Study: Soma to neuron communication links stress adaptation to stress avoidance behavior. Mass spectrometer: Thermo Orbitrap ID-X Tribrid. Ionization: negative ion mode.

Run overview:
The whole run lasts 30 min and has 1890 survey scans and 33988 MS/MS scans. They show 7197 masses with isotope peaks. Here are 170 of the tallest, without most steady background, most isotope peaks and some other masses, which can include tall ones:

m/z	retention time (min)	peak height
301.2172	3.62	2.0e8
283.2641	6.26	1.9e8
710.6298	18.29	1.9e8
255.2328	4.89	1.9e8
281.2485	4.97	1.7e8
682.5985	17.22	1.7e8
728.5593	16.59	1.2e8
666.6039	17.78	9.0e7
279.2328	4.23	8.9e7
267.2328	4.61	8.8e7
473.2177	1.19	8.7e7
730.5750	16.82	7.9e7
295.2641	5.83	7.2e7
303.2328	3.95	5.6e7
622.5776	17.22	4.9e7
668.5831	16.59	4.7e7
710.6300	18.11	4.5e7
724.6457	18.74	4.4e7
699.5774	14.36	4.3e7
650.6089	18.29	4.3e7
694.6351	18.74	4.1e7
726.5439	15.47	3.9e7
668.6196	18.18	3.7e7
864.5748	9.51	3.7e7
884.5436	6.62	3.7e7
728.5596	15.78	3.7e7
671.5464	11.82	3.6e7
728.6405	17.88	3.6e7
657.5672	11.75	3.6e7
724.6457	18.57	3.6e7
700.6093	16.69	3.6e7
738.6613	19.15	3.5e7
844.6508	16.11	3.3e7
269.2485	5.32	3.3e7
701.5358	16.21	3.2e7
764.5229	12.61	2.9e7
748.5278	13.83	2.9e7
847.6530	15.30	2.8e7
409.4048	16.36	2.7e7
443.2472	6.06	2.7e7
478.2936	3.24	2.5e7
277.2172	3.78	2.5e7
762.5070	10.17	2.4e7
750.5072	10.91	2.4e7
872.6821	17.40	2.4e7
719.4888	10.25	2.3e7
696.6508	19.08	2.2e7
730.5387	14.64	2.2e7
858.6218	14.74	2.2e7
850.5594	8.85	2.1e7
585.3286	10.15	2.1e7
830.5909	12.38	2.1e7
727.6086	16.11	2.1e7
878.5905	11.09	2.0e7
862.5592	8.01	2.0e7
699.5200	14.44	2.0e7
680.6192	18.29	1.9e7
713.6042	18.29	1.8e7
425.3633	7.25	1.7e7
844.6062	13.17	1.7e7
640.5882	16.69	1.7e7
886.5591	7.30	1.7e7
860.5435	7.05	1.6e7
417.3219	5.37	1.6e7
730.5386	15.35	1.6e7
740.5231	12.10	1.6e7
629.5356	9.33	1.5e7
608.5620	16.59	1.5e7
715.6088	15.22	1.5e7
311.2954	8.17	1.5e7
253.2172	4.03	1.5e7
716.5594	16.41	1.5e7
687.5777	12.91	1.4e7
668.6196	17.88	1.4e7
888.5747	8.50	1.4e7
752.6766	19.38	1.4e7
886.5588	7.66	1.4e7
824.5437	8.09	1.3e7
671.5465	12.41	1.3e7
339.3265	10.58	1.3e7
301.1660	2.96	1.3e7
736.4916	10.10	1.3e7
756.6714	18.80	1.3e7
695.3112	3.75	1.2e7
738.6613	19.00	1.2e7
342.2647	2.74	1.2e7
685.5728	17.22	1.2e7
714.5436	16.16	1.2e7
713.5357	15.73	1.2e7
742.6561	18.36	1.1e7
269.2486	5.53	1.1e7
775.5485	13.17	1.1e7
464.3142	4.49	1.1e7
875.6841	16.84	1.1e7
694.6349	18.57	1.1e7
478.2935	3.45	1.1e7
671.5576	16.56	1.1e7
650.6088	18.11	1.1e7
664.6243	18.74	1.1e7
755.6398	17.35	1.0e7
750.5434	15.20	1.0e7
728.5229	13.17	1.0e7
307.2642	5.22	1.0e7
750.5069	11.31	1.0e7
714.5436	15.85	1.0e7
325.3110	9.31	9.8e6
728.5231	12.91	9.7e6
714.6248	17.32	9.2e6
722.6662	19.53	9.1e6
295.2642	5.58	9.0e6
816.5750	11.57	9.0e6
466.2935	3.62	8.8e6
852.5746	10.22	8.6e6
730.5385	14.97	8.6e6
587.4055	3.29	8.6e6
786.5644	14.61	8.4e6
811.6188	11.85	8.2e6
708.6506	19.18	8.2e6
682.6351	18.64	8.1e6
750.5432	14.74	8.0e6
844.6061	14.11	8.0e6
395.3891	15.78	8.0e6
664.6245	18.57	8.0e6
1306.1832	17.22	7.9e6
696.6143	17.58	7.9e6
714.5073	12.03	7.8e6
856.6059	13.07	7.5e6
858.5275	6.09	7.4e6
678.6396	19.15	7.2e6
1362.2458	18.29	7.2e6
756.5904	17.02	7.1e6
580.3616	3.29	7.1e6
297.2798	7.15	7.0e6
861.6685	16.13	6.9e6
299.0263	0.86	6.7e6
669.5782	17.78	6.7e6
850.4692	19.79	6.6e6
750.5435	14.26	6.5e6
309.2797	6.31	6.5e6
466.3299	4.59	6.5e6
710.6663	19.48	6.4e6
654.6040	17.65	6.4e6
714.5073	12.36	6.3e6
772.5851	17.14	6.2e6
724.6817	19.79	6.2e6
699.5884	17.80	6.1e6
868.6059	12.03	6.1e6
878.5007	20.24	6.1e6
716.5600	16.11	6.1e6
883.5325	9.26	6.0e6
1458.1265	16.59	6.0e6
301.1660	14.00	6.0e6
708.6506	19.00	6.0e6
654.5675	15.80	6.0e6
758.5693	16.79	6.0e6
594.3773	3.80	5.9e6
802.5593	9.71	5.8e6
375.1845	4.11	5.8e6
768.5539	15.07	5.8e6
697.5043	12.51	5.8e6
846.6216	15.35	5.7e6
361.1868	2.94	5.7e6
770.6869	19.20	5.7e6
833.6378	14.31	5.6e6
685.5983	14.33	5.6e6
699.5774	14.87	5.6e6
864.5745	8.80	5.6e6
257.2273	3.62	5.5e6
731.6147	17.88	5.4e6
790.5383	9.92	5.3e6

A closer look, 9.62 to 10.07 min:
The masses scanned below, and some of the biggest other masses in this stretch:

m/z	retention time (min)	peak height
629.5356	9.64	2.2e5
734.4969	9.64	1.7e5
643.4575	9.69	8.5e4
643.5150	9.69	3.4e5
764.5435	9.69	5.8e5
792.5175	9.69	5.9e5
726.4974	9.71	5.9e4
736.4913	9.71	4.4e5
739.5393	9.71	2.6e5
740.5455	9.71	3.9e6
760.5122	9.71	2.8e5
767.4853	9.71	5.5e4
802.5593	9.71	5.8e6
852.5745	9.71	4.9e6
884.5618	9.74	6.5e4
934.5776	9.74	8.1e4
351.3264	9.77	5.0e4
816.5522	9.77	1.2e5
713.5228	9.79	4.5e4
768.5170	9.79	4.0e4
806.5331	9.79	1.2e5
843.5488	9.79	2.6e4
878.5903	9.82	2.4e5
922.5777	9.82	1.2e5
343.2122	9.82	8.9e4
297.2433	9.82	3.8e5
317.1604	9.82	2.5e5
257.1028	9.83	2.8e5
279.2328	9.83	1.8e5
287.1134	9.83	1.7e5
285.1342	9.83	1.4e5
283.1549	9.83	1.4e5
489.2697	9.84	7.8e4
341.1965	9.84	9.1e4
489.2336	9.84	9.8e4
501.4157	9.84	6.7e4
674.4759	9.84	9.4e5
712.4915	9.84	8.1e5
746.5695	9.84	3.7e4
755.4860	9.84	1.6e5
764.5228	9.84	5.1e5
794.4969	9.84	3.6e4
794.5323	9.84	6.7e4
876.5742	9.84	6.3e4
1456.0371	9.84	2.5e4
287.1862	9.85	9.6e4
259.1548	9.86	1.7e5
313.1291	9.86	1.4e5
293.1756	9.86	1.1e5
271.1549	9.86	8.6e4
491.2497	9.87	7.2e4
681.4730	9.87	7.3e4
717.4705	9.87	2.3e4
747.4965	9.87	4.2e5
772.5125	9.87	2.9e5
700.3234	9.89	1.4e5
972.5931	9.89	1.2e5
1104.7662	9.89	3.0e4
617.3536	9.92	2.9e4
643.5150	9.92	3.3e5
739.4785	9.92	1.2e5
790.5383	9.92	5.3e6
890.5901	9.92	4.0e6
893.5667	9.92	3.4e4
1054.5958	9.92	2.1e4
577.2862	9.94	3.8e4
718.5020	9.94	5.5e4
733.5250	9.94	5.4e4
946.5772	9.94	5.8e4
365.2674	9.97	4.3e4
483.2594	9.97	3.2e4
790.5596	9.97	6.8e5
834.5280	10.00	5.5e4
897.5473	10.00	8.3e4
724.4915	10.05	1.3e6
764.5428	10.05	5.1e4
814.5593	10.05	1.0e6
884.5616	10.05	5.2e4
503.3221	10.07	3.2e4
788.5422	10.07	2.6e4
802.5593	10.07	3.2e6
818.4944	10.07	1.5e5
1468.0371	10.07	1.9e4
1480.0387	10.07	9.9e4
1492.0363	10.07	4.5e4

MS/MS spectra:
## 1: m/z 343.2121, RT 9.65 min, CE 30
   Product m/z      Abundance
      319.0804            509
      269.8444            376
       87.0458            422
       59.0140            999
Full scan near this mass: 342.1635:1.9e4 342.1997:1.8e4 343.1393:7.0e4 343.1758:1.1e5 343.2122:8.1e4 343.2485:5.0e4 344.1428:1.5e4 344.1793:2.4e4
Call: Ion formula C18H31O6-; adduct and structure open.
Peak formulas, by exact mass:
59.0140: C2H3O2-
87.0458: C4H7O2-

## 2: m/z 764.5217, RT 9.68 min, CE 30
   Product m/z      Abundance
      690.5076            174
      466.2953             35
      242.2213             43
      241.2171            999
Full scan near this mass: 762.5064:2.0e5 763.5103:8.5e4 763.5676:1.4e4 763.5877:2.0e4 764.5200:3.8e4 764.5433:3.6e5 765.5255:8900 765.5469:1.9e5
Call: Best ion formula, uncertain: C43H75NO8P-. Another ion of the same compound would help confirm this. The spectrum may be mixed.
Peak formulas, by exact mass:
241.2171: C15H29O2-

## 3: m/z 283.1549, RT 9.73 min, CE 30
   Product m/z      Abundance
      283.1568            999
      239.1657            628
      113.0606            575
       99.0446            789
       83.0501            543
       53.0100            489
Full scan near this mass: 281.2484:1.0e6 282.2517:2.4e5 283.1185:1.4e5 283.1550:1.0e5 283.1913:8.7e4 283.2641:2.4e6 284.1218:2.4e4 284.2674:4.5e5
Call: Best ion formula, uncertain: C15H23O5-. The spectrum may be mixed.
Structure candidates for C15H24O5 [M-H]-, most likely first:
Dihydroartemisinin, CC1CCC2C(C)C(O)OC3OC4(C)CCC1C32OO4 19%
something else 81%
Peak formulas, by exact mass:
83.0501: C5H7O-
99.0446: C5H7O2-
113.0606: C6H9O2-
239.1657: C14H23O3- (loss of CO2)
283.1568: precursor

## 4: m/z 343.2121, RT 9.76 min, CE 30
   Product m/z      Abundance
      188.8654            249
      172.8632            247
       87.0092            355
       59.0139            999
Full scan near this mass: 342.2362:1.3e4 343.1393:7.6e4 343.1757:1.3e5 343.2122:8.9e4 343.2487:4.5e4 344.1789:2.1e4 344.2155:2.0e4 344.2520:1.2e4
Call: Ion formula C18H31O6-; adduct and structure open.
Peak formulas, by exact mass:
59.0139: C2H3O2-
87.0092: C3H3O3-

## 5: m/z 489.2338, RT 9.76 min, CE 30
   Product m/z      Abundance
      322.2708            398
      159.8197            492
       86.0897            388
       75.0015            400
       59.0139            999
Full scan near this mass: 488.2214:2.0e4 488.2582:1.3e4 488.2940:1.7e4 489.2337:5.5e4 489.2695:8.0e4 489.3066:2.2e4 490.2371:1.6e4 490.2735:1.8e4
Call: Best ion formula, uncertain: C23H37O11-. This scan alone may not settle the call. Much of the strong signal is not assigned to this ion. The spectrum may be mixed.

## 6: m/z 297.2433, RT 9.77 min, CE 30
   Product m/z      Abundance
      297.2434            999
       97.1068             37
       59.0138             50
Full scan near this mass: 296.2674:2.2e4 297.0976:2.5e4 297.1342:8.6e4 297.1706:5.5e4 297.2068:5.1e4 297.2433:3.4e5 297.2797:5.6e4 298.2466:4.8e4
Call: Best ion formula, uncertain: C18H33O3-. This scan alone may not settle the call.
Peak formulas, by exact mass:
59.0138: C2H3O2-
297.2434: precursor

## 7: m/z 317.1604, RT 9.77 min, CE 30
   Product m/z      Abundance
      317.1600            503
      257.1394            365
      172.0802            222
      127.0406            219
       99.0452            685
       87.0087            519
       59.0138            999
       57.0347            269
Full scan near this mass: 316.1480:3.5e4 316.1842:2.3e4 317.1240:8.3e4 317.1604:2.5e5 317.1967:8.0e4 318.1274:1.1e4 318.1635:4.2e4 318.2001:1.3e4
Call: Ion formula C15H25O7-; adduct and structure open.
Peak formulas, by exact mass:
57.0347: C3H5O-
59.0138: C2H3O2-
87.0087: C3H3O3-
99.0452: C5H7O2-
127.0406: C6H7O3-
257.1394: C13H21O5- (loss of C2H4O2)
317.1600: precursor

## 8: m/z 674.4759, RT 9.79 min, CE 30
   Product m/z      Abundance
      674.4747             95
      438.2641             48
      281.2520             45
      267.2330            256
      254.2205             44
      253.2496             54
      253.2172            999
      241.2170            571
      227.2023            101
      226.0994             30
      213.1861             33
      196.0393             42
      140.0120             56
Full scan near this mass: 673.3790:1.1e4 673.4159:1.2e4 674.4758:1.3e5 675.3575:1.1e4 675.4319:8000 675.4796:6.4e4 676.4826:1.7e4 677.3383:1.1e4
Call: Level 3: PE 15:0_16:1 | C36H70NO8P | [M-H]-.
Peak formulas, by exact mass:
140.0120: C2H7NO4P-
227.2023: C14H27O2-
241.2170: C15H29O2-
253.2172: C16H29O2-
267.2330: C17H31O2-
674.4747: precursor

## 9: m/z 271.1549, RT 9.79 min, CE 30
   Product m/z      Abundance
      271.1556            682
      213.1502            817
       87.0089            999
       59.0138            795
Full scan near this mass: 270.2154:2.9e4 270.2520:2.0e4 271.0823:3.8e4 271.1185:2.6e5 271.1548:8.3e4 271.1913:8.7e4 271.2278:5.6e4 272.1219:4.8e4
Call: Best ion formula, uncertain: C14H23O5-. The spectrum may be mixed.
Peak formulas, by exact mass:
59.0138: C2H3O2-
87.0089: C3H3O3-
213.1502: C12H21O3- (loss of C2H2O2)
271.1556: precursor

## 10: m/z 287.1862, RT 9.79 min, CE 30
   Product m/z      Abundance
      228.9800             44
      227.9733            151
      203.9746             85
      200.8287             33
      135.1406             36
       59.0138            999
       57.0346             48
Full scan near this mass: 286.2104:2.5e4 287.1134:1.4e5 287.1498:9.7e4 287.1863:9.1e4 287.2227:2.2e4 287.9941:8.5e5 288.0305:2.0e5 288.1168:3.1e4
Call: Ion formula C15H27O5-; adduct and structure open. Another ion of the same compound would help confirm this.
Peak formulas, by exact mass:
57.0346: C3H5O-
59.0138: C2H3O2-

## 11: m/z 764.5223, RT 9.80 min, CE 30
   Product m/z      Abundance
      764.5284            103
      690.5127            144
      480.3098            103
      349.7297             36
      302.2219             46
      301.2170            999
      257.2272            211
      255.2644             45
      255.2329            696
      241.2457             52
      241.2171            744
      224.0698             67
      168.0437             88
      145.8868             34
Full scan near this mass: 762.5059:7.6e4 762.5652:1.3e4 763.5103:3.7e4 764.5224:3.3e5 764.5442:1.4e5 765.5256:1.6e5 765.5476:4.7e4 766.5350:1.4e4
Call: Tentatively CCC=CCC=CCC=CCC=CCC=CCCCC(=O)OCC(COP(=O)(O)OCCN(C)C)OC(=O)CCCCCCCCCCCCCCC or a related isomer (C43H76NO8P, [M-H]-). Class: Glycerophospholipids.
Structure candidates for C43H76NO8P [M-H]-, most likely first:
CCC=CCC=CCC=CCC=CCC=CCCCC(=O)OC(COC(=O)CCCCCCCCCCCCCCC)COP(=O)(O)OCCN(C)C 18%
CCC=CCC=CCC=CCC=CCC=CCCCC(=O)OCC(COP(=O)(O)OCCN(C)C)OC(=O)CCCCCCCCCCCCCCC 18%
CCC=CCC=CCC=CCC=CCCCCC(=O)OCC(COP(=O)(O)OCCN(C)C)OC(=O)CCCCCCCC=CCCCCCCCC 3%
something else 61%
Peak formulas, by exact mass:
168.0437: C4H11NO4P-
224.0698: C7H15NO5P-
241.2171: C15H29O2-
255.2329: C16H31O2-
257.2272: C19H29-
301.2170: C20H29O2-
480.3098: C23H47NO7P-
764.5284: precursor

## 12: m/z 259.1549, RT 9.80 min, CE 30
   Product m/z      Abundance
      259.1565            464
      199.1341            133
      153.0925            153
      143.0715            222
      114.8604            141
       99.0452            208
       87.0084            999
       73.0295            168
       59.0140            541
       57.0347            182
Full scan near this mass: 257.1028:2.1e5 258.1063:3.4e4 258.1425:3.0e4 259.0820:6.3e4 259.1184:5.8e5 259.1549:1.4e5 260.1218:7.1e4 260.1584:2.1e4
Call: Ion formula C13H23O5-; adduct and structure open.
Peak formulas, by exact mass:
57.0347: C3H5O-
59.0140: C2H3O2-
73.0295: C3H5O2-
87.0084: C3H3O3-
99.0452: C5H7O2-
143.0715: C7H11O3-
153.0925: C9H13O2-
199.1341: C11H19O3- (loss of C2H4O2)
259.1565: precursor

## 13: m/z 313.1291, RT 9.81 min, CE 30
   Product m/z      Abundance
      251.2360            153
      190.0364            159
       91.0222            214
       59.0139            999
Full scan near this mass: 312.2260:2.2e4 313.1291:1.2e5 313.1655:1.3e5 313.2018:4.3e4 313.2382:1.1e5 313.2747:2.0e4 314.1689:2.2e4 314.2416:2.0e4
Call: Best ion formula, uncertain: C15H21O7-. This scan alone may not settle the call. The spectrum may be mixed.
Peak formulas, by exact mass:
59.0139: C2H3O2-

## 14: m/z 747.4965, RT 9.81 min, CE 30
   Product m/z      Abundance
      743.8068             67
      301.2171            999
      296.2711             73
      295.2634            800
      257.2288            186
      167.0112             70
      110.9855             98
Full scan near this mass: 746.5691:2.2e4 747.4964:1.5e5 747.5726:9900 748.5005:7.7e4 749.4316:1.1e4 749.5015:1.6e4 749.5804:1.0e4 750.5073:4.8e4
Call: Tentatively CCC=CCC=CCC=CCC=CCC=CCCCC(=O)OC(COC(=O)CCCCCCCC=CCCCCCCCCC)COP(=O)(O)OC or a related isomer (C43H73O8P, [M-H]-). Class: Glycerophospholipids.
Peak formulas, by exact mass:
110.9855: CH4O4P-
167.0112: C4H8O5P-
295.2634: C19H35O2-
301.2171: C20H29O2-

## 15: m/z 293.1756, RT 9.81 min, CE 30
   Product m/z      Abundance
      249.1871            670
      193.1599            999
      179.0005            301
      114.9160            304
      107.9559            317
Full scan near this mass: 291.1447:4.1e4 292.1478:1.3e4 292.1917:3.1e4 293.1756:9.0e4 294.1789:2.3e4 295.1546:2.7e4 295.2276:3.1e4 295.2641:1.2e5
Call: Ion C17H25O4-, likely [M-H]- of C17H26O4; structure open.

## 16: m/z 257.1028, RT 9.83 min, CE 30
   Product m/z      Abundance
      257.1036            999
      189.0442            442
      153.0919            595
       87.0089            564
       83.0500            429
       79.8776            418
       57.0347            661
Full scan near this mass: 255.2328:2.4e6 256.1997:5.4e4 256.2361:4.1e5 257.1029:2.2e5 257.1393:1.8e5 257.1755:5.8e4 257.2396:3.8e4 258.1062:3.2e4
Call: Ion formula C12H17O6-; adduct and structure open.
Peak formulas, by exact mass:
57.0347: C3H5O-
83.0500: C5H7O-
87.0089: C3H3O3-
153.0919: C9H13O2-
257.1036: precursor

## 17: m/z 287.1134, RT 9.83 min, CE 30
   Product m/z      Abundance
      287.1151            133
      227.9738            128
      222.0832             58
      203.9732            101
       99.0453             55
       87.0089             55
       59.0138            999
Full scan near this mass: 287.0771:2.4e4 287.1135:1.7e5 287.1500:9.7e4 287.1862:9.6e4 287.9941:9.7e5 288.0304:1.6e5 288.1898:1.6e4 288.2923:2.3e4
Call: Best ion formula, uncertain: C13H19O7-. The spectrum may be mixed.
Peak formulas, by exact mass:
59.0138: C2H3O2-
87.0089: C3H3O3-
99.0453: C5H7O2-
287.1151: precursor

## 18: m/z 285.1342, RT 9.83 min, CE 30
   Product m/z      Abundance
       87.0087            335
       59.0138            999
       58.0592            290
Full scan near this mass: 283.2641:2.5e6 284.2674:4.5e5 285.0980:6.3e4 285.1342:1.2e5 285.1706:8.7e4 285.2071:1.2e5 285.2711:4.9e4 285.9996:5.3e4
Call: Ion formula C14H21O6-; adduct and structure open.
Peak formulas, by exact mass:
59.0138: C2H3O2-
87.0087: C3H3O3-

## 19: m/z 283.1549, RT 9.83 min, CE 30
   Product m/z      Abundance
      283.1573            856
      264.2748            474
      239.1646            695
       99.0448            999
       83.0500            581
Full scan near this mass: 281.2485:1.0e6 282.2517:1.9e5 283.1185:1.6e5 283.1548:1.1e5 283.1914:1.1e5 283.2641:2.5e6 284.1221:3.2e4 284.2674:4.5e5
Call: Ion formula C15H23O5-; adduct and structure open.
Peak formulas, by exact mass:
83.0500: C5H7O-
99.0448: C5H7O2-
239.1646: C14H23O3- (loss of CO2)
283.1573: precursor

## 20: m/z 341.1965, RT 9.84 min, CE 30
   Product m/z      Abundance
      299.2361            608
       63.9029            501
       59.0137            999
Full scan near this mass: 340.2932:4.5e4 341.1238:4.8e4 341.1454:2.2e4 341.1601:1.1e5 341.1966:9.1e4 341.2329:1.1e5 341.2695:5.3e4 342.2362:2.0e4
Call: Best ion formula, uncertain: C18H29O6-. The spectrum may be mixed.

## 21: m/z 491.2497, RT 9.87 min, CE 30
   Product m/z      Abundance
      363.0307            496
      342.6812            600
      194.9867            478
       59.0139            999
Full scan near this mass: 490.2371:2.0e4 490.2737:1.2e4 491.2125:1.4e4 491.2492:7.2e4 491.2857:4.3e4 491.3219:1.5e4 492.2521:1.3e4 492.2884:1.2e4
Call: Best ion formula, uncertain: C23H39O11-. Another ion of the same compound would help confirm this. Much of the strong signal is not assigned to this ion. The spectrum may be mixed.

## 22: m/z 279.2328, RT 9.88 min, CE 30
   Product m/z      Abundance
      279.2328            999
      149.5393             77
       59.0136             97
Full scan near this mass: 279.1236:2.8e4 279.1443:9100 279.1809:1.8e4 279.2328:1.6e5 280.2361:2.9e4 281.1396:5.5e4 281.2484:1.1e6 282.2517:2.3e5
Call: Ion formula C18H31O2-; adduct and structure open. Another ion of the same compound would help confirm this.
Peak formulas, by exact mass:
59.0136: C2H3O2-
279.2328: precursor

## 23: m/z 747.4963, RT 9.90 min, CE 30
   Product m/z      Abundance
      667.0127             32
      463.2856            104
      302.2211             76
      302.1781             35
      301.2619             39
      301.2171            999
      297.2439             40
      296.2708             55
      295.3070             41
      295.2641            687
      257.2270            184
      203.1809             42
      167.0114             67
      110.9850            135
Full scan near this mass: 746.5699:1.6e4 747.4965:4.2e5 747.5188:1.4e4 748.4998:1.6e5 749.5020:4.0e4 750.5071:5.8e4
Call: Tentatively CCC=CCC=CCC=CCC=CCC=CCCCC(=O)OC(COC(=O)CCCCCCCC=CCCCCCCCCC)COP(=O)(O)OC or a related isomer (C43H73O8P, [M-H]-). Class: Glycerophospholipids.
Peak formulas, by exact mass:
110.9850: CH4O4P-
167.0114: C4H8O5P-
203.1809: C15H23-
257.2270: C19H29-
295.2641: C19H35O2-
297.2439: C18H33O3-
301.2171: C20H29O2-

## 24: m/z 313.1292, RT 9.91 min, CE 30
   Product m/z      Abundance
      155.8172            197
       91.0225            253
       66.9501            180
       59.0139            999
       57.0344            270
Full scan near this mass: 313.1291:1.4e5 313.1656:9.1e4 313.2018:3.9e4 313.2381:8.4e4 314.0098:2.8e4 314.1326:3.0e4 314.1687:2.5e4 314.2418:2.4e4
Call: Best ion formula, uncertain: C15H21O7-. This scan alone may not settle the call. The spectrum may be mixed.
Peak formulas, by exact mass:
57.0344: C3H5O-
59.0139: C2H3O2-

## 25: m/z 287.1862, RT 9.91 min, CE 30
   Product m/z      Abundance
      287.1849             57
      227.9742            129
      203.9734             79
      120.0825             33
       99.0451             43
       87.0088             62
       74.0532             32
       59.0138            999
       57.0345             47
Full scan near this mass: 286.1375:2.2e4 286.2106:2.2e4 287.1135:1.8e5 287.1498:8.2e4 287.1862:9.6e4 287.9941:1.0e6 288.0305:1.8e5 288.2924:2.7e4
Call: Best ion formula, uncertain: C15H27O5-. Another ion of the same compound would help confirm this. The spectrum may be mixed.
Peak formulas, by exact mass:
57.0345: C3H5O-
59.0138: C2H3O2-
87.0088: C3H3O3-
99.0451: C5H7O2-
287.1849: precursor

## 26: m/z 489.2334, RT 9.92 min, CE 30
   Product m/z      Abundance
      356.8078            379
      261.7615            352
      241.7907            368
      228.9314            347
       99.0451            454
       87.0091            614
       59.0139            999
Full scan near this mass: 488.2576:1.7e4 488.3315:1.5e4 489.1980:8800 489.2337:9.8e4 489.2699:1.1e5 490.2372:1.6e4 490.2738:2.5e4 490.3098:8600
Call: Best ion formula, uncertain: C23H37O11-. This scan alone may not settle the call. The spectrum may be mixed.
Peak formulas, by exact mass:
59.0139: C2H3O2-
87.0091: C3H3O3-
99.0451: C5H7O2-

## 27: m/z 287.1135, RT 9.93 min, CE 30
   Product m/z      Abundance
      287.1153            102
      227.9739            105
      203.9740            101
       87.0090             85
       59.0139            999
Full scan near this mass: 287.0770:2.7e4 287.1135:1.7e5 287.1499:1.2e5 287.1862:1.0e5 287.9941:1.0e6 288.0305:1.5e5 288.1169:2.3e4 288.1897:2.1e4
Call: Best ion formula, uncertain: C13H19O7-. The spectrum may be mixed.
Peak formulas, by exact mass:
59.0139: C2H3O2-
87.0090: C3H3O3-
287.1153: precursor

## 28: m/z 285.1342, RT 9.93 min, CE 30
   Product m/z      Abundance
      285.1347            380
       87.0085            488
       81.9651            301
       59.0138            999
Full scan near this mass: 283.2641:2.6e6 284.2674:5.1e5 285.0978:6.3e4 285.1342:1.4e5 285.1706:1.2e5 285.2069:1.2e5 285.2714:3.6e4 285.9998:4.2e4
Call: Ion formula C14H21O6-; adduct and structure open. This scan alone may not settle the call. The spectrum may be mixed.
Peak formulas, by exact mass:
59.0138: C2H3O2-
87.0085: C3H3O3-
285.1347: precursor

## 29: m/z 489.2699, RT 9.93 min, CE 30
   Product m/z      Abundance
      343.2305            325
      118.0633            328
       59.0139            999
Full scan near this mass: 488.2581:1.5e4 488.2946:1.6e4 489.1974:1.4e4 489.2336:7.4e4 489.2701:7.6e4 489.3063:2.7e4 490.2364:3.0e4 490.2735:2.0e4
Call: Best ion formula, uncertain: C24H41O10-. Another ion of the same compound would help confirm this. The spectrum may be mixed.
Peak formulas, by exact mass:
59.0139: C2H3O2-

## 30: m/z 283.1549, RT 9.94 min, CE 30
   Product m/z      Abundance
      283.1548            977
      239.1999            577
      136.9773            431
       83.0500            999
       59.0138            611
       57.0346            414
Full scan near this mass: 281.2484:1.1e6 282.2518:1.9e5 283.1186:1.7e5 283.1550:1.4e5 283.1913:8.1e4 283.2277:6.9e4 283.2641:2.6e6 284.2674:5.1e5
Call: Ion formula C15H23O5-; adduct and structure open. This scan alone may not settle the call. The spectrum may be mixed.
Peak formulas, by exact mass:
57.0346: C3H5O-
59.0138: C2H3O2-
83.0500: C5H7O-
283.1548: precursor

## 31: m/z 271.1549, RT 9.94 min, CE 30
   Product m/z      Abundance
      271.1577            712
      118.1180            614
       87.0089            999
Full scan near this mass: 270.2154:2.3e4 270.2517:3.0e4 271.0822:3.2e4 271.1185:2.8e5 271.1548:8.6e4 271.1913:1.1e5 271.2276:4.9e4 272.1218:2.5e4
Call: Best ion formula, uncertain: C14H23O5-. This scan alone may not settle the call. The spectrum may be mixed.
Peak formulas, by exact mass:
87.0089: C3H3O3-
271.1577: precursor

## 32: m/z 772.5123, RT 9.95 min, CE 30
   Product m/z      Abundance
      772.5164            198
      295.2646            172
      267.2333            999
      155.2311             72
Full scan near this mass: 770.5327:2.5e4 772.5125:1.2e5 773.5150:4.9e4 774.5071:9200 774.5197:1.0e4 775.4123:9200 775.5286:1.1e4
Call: Best ion formula, uncertain: C41H75NO10P-. Class: Glycerophospholipids. This scan alone may not settle the call.
Peak formulas, by exact mass:
267.2333: C17H31O2-
295.2646: C19H35O2-
772.5164: precursor

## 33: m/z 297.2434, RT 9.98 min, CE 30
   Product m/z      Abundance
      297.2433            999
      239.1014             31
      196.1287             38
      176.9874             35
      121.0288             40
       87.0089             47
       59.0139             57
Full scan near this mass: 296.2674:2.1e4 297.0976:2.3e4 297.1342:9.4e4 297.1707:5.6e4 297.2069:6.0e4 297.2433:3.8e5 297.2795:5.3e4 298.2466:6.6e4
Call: Best ion formula, uncertain: C18H33O3-.

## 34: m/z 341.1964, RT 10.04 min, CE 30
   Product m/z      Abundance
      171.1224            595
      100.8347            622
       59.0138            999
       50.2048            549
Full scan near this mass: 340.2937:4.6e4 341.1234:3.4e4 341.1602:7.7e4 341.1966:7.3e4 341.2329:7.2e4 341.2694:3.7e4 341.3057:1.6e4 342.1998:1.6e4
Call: Ion formula C18H29O6-; adduct and structure open. This scan alone may not settle the call. The spectrum may be mixed.

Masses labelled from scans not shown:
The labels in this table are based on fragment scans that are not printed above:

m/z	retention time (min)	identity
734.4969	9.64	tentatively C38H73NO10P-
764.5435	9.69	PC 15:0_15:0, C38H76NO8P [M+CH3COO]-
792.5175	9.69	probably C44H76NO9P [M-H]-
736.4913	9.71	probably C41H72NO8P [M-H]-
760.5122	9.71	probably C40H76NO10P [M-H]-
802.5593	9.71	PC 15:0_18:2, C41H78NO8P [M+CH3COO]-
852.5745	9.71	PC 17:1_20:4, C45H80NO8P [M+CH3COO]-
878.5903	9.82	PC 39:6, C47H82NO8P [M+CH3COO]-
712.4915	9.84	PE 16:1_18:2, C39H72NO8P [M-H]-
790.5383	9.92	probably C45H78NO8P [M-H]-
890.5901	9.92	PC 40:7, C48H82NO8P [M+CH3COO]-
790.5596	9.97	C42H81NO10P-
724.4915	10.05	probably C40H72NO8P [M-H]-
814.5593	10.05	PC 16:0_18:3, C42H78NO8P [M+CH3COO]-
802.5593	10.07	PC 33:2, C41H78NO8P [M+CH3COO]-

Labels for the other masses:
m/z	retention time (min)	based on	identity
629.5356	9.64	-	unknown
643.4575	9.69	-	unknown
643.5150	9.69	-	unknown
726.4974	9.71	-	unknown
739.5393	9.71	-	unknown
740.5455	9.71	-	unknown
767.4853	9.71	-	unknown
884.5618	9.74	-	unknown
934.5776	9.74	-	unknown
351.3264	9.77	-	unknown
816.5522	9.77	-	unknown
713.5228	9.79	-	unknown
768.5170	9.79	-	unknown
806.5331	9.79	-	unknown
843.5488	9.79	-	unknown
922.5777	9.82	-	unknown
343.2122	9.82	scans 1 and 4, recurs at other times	C18H31O6- (perhaps background, or a peak's tail)
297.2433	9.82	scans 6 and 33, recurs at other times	tentatively C18H33O3- (perhaps background, or a peak's tail)
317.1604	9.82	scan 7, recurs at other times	C15H25O7- (perhaps background, or a peak's tail)
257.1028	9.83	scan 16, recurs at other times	C12H17O6- (perhaps background, or a peak's tail)
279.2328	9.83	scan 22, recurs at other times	probably C18H31O2- (perhaps background, or a peak's tail)
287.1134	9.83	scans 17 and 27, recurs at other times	tentatively C13H19O7- (the spectrum may be mixed) (perhaps background, or a peak's tail)
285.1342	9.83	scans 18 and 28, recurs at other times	C14H21O6- (perhaps background, or a peak's tail)
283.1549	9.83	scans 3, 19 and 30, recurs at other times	tentatively C15H23O5- (the spectrum may be mixed) (perhaps background, or a peak's tail)
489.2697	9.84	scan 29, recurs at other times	tentatively C24H41O10- (the spectrum may be mixed) (perhaps background, or a peak's tail)
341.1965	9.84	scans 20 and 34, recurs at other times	tentatively C18H29O6- (the spectrum may be mixed) (perhaps background, or a peak's tail)
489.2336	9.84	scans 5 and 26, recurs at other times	tentatively C23H37O11- (the spectrum may be mixed) (perhaps background, or a peak's tail)
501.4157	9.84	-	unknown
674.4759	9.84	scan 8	PE 15:0_16:1, C36H70NO8P [M-H]-
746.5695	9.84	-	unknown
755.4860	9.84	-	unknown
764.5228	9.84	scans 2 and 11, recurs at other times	tentatively CCC=CCC=CCC=CCC=CCC=CCCCC(=O)OCC(COP(=O)(O)OCCN(C)C)OC(=O)CCCCCCCCCCCCCCC or an isomer, C43H76NO8P [M-H]- (perhaps background, or a peak's tail)
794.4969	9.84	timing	probably [M-H+CH3COONa]- of the molecule that gives 712.4915 (PE 16:1_18:2)
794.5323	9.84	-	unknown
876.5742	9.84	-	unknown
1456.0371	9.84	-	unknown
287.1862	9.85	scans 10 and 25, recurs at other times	probably C15H27O5- (perhaps background, or a peak's tail)
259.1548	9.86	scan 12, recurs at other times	C13H23O5- (perhaps background, or a peak's tail)
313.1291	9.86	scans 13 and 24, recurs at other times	tentatively C15H21O7- (the spectrum may be mixed) (perhaps background, or a peak's tail)
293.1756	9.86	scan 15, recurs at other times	probably C17H26O4 [M-H]- (perhaps background, or a peak's tail)
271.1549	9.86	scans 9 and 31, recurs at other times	tentatively C14H23O5- (the spectrum may be mixed) (perhaps background, or a peak's tail)
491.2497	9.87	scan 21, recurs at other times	tentatively C23H39O11- (the spectrum may be mixed) (perhaps background, or a peak's tail)
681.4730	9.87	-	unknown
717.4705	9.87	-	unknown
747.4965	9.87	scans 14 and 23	tentatively CCC=CCC=CCC=CCC=CCC=CCCCC(=O)OC(COC(=O)CCCCCCCC=CCCCCCCCCC)COP(=O)(O)OC or an isomer, C43H73O8P [M-H]-
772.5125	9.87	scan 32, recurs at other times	tentatively C41H75NO10P- (perhaps background, or a peak's tail)
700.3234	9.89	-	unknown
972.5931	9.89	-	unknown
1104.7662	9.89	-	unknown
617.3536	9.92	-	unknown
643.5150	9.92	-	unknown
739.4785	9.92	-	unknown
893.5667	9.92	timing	probably [M+NO3]- of the molecule that gives 890.5901 (PC 40:7)
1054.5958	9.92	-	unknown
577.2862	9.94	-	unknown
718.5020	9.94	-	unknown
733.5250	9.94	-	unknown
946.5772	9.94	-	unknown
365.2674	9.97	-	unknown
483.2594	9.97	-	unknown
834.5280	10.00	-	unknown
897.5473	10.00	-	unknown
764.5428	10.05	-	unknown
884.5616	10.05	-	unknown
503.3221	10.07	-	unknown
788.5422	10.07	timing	probably [M+HCOO]- of the molecule that gives 802.5593 (PC 33:2)
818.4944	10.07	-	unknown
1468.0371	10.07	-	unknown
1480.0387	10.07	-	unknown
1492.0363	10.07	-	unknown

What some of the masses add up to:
- At 9.84 min, 2 masses probably come from one molecule, PE 16:1_18:2 (C39H72NO8P): 712.4915 [M-H]- and 794.4969 [M-H+CH3COONa]-.
- At 9.92 min, 2 masses probably come from one molecule, PC 40:7 (C48H82NO8P): 890.5901 [M+CH3COO]- and 893.5667 [M+NO3]-.
- At 10.07 min, 2 masses probably come from one molecule, PC 33:2 (C41H78NO8P): 802.5593 [M+CH3COO]- and 788.5422 [M+HCOO]-.